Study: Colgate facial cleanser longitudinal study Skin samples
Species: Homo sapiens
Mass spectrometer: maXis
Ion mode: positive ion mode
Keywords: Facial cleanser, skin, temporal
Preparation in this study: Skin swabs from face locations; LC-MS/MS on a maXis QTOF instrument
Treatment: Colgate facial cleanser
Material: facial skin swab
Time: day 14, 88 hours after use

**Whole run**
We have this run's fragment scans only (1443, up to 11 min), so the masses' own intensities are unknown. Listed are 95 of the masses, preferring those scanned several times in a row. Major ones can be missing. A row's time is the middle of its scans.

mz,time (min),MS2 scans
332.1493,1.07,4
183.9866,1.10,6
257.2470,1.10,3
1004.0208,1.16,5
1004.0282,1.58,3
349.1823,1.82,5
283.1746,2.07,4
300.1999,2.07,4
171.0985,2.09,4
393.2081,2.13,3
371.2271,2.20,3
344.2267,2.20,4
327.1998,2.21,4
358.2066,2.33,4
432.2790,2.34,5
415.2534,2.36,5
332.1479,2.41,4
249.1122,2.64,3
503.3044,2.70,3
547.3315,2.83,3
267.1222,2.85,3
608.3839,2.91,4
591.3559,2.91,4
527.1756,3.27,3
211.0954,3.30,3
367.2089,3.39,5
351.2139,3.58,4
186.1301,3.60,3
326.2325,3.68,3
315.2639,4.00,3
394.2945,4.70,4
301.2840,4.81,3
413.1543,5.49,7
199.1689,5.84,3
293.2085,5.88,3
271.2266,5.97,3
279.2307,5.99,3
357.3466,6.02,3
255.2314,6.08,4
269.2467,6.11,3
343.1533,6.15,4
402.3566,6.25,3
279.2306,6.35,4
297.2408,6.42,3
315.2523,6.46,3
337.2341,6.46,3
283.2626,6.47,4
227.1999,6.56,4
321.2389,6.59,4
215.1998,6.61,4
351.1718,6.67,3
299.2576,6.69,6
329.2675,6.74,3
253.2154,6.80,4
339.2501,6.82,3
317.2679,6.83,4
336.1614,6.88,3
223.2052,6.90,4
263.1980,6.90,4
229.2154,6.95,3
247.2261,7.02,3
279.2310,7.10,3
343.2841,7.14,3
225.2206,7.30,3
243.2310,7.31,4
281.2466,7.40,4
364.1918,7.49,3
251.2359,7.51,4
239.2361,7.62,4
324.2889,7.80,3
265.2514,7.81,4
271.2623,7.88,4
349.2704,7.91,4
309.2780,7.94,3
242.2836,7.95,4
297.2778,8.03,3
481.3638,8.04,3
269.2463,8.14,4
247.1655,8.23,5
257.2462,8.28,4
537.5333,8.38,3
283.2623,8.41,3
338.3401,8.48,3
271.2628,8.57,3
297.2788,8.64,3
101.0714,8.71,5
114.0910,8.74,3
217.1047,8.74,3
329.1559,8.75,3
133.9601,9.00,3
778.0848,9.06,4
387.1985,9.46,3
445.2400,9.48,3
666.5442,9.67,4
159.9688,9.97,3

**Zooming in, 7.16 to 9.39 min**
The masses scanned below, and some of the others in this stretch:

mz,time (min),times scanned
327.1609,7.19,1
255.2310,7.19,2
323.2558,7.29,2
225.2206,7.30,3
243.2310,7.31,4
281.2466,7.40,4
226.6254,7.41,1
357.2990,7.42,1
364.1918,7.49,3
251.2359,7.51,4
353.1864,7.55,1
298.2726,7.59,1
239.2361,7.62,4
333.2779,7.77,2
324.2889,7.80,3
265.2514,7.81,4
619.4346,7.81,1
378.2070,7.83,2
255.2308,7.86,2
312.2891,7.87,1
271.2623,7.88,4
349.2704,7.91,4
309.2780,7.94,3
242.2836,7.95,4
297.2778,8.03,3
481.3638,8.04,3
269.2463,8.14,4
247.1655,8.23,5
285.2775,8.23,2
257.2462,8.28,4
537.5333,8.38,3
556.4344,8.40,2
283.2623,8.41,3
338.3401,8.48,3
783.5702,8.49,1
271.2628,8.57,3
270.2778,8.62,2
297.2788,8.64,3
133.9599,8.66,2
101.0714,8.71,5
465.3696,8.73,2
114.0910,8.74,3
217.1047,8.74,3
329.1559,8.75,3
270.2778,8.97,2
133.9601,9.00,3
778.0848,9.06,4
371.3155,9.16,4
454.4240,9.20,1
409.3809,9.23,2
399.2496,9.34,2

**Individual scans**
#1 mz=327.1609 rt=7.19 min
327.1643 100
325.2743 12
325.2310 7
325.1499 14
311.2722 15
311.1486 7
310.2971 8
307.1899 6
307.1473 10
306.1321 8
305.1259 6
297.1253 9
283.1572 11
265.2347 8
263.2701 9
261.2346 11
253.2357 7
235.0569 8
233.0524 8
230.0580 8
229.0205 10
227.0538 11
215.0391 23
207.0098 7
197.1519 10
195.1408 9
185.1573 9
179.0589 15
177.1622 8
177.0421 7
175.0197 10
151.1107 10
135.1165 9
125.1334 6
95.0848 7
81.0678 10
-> Fragments with one fitting formula: 135.1165 C10H15+, 125.1334 C9H17+. Formula: undetermined. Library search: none.

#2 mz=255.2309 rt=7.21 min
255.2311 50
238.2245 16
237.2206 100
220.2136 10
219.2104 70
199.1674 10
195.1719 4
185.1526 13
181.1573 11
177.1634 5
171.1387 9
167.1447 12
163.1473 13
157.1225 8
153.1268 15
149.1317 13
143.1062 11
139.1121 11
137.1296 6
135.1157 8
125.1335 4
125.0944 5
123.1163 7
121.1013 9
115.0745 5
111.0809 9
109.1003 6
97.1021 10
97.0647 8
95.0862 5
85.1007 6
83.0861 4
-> Composition C16H31O2+; not identified further. Confidence 1.00.
Assigned peaks: 83.0861 = C6H11+; 85.1007 = C6H13+; 95.0862 = C7H11+; 97.0647 = C6H9O+; 97.1021 = C7H13+; 109.1003 = C8H13+; 111.0809 = C7H11O+; 115.0745 = C6H11O2+; 121.1013 = C9H13+; 123.1163 = C9H15+; 125.1335 = C9H17+; 135.1157 = C10H15+; 139.1121 = C9H15O+; 143.1062 = C8H15O2+; 153.1268 = C10H17O+; 157.1225 = C9H17O2+ (C7H14 lost); 171.1387 = C10H19O2+ (C6H12 lost); 177.1634 = C13H21+; 181.1573 = C12H21O+ (C4H10O lost); 185.1526 = C11H21O2+ (C5H10 lost); 199.1674 = C12H23O2+ (C4H8 lost); 219.2104 = C16H27+ (2 H2O lost); 237.2206 = C16H29O+ (H2O lost); 255.2311 = precursor

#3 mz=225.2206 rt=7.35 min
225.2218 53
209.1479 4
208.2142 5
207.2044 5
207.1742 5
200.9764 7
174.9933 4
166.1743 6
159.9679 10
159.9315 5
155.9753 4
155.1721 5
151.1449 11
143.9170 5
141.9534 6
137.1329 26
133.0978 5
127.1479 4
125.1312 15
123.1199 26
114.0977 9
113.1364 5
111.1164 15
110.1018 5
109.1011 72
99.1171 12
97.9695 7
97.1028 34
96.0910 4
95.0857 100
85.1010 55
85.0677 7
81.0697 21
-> Composition C15H29O+; not identified further. Confidence 1.00.
Assigned peaks: 81.0697 = C6H9+; 85.1010 = C6H13+; 95.0857 = C7H11+; 99.1171 = C7H15+; 109.1011 = C8H13+; 111.1164 = C8H15+; 125.1312 = C9H17+; 127.1479 = C9H19+ (C6H10O lost); 137.1329 = C10H17+ (C5H12O lost); 225.2218 = precursor

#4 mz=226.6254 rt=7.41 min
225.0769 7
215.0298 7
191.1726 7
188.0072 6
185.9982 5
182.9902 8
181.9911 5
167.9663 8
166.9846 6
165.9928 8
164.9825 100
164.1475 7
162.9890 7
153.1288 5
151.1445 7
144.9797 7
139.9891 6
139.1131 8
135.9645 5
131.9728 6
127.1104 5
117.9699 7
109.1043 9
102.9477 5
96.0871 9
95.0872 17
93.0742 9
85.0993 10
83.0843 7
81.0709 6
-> Formula: undetermined. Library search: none.

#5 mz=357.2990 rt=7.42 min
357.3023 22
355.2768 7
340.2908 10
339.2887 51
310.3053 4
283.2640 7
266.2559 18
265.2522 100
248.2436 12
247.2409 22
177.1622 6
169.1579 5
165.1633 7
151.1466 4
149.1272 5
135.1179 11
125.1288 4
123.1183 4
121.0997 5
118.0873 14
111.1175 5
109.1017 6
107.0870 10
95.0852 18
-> C21H41O4+; most likely C21H40O4 as [M+H]+. No structure assigned. Confidence 0.96.
Assigned peaks: 95.0852 = C7H11+; 109.1017 = C8H13+; 111.1175 = C8H15+; 121.0997 = C9H13+; 135.1179 = C10H15+; 151.1466 = C11H19+; 165.1633 = C12H21+; 169.1579 = C11H21O+; 177.1622 = C13H21+; 247.2409 = C18H31+; 265.2522 = C18H33O+ (C3H8O3 lost); 283.2640 = C18H35O2+ (C3H6O2 lost); 339.2887 = C21H39O3+ (H2O lost); 357.3023 = precursor

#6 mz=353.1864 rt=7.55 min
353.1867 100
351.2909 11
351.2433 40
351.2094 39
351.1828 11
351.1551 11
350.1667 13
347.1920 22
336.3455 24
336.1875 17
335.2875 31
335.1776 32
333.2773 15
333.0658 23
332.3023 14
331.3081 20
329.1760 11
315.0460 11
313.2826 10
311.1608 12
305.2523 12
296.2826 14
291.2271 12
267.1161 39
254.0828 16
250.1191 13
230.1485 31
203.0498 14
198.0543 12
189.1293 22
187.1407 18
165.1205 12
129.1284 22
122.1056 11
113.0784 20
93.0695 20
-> Ion formula probably C21H25N2O3+. Some main peaks are unassigned, so the spectrum may be mixed.

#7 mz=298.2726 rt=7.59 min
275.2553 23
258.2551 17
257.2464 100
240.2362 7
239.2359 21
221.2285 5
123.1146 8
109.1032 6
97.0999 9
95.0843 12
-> Composition C18H36NO2+; not identified further. Confidence 0.95.
Assigned peaks: 95.0843 = C7H11+; 97.0999 = C7H13+; 239.2359 = C16H31O+ (C2H5NO lost); 257.2464 = C16H33O2+ (C2H3N lost)

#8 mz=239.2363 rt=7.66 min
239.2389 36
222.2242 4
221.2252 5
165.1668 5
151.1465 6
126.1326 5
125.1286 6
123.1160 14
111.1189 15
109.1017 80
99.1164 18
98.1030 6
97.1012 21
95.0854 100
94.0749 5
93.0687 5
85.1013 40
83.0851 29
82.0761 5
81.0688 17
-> Composition C16H31O+; not identified further. Confidence 1.00. Likely class: Fatty Acyls.
Assigned peaks: 81.0688 = C6H9+; 83.0851 = C6H11+; 85.1013 = C6H13+; 93.0687 = C7H9+; 95.0854 = C7H11+; 97.1012 = C7H13+; 99.1164 = C7H15+; 109.1017 = C8H13+; 123.1160 = C9H15+; 151.1465 = C11H19+ (C5H12O lost); 221.2252 = C16H29+ (H2O lost); 239.2389 = precursor

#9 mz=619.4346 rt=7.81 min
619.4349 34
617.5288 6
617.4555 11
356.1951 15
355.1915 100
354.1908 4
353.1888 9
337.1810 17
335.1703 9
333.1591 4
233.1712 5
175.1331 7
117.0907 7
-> Ion formula probably C40H59O5+. Confidence 0.75.
Assigned peaks: 117.0907 = C6H13O2+; 175.1331 = C9H19O3+; 337.1810 = C22H25O3+; 355.1915 = C22H27O4+; 619.4349 = precursor

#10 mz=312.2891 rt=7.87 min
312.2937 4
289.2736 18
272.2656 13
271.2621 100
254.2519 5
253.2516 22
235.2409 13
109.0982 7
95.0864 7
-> Composition C19H38NO2+; not identified further. Confidence 0.97.
Assigned peaks: 95.0864 = C7H11+; 235.2409 = C17H31+ (C2H7NO2 lost); 253.2516 = C17H33O+ (C2H5NO lost); 271.2621 = C17H35O2+ (C2H3N lost)

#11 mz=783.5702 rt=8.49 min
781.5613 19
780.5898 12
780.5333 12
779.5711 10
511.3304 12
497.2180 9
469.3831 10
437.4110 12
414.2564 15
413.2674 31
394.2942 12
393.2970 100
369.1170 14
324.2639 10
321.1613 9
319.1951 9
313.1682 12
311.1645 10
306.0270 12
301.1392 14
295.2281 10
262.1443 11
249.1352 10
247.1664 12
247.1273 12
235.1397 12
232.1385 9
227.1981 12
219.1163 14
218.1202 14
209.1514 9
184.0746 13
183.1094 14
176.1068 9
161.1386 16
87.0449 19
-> Fragments with one fitting formula: 161.1386 C6H17N4O+, 87.0449 C4H7O2+. Formula: undetermined. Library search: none.

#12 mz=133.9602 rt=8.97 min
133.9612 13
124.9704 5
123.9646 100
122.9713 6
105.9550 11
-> Reads as inorganic or metal-containing ion. A better scan would help confirm this. Confidence 0.59.

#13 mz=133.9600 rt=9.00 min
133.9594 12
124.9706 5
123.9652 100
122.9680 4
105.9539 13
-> Reads as inorganic or metal-containing ion. A better scan would help confirm this. Confidence 0.66.

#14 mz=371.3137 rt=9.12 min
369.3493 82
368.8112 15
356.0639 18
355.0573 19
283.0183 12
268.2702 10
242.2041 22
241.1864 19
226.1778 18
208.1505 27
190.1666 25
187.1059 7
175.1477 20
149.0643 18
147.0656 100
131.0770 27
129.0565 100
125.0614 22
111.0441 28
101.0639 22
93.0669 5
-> Ion formula probably C22H43O4+. Some main peaks are unassigned, so the spectrum may be mixed.

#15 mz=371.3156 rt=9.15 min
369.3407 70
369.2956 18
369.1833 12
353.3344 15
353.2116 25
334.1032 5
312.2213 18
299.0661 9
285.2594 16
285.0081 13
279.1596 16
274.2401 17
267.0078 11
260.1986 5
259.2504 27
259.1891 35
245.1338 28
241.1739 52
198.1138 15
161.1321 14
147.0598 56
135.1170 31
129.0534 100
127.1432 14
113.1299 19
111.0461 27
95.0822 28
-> Ion formula probably C22H43O4+. Some main peaks are unassigned, so the spectrum may be mixed.

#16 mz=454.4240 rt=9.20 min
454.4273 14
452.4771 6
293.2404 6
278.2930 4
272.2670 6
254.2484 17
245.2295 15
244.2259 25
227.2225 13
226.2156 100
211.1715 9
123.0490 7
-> C28H56NO3+; most likely C28H55NO3 as [M+H]+. No structure assigned. Confidence 0.96. Likely class: Fatty Acyls.
Ranked candidates for C28H55NO3 [M+H]+: CCCCCCCCCCCCCC(=O)OCCNC(=O)CCCCCCCCCCC (in silico): 0.16; N-dodecanoyl-N-(2-hydroxyethyl)tetradecanamide, CCCCCCCCCCCCCC(=O)N(CCO)C(=O)CCCCCCCCCCC: 0.04; something else: 0.80
Assigned peaks: 226.2156 = C14H28NO+; 244.2259 = C14H30NO2+; 254.2484 = C16H32NO+; 454.4273 = precursor

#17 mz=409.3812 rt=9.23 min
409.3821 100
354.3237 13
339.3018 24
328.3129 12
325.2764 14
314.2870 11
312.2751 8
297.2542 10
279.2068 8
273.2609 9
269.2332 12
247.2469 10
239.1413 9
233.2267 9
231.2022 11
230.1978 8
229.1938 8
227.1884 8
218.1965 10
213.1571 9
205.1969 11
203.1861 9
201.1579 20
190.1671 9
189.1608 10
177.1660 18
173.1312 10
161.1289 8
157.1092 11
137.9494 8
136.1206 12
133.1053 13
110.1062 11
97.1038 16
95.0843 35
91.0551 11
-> Ion formula probably C30H49+. A better scan would help confirm this.

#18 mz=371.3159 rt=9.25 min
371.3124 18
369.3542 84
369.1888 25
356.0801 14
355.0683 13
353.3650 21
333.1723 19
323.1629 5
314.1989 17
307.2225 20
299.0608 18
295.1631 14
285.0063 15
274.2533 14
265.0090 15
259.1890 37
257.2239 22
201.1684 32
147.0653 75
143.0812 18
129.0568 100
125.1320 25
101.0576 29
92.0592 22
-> Ion formula probably C22H43O4+. Some main peaks are unassigned, so the spectrum may be mixed.

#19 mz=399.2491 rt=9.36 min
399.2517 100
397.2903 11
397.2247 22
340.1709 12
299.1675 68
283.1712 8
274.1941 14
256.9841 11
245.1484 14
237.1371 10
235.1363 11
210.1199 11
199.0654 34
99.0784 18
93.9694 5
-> Composition C18H40O7P+; not identified further. A better scan would help confirm this. Some main peaks are unassigned, so the spectrum may be mixed.

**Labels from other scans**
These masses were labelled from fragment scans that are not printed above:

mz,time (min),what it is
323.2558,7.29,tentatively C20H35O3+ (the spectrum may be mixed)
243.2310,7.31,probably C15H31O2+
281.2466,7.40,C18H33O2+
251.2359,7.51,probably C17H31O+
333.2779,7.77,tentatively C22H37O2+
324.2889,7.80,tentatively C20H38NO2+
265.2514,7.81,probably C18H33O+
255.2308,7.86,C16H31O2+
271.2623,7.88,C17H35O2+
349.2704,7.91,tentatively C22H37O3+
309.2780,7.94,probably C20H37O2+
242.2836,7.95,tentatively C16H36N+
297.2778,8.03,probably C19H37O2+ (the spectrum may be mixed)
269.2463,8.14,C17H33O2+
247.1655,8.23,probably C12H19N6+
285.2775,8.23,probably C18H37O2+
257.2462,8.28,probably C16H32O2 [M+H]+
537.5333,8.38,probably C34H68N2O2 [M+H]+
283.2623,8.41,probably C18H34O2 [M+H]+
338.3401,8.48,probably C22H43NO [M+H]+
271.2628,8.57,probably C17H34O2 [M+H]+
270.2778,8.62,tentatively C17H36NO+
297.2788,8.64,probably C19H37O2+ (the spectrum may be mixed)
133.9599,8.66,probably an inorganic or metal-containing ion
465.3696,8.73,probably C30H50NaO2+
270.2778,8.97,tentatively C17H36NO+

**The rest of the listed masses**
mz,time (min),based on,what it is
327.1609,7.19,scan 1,not assigned
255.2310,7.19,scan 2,C16H31O2+
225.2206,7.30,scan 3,C15H29O+
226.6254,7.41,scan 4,not assigned
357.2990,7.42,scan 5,probably C21H40O4 [M+H]+
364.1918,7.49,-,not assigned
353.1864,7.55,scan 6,tentatively C21H25N2O3+ (the spectrum may be mixed)
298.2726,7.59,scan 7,C18H36NO2+
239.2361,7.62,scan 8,C16H31O+
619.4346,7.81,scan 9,tentatively C40H59O5+
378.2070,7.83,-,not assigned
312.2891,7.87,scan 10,C19H38NO2+
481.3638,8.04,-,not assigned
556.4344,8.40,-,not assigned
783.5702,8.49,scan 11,not assigned
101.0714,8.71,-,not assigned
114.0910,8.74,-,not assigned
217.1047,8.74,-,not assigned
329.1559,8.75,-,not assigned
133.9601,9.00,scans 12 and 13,probably an inorganic or metal-containing ion
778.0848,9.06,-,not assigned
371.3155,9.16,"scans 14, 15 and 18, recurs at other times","tentatively C22H43O4+ (the spectrum may be mixed) (perhaps background, or a peak's tail)"
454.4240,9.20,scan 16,probably C28H55NO3 [M+H]+
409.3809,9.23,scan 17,tentatively C30H49+
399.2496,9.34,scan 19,probably C18H40O7P+ (the spectrum may be mixed)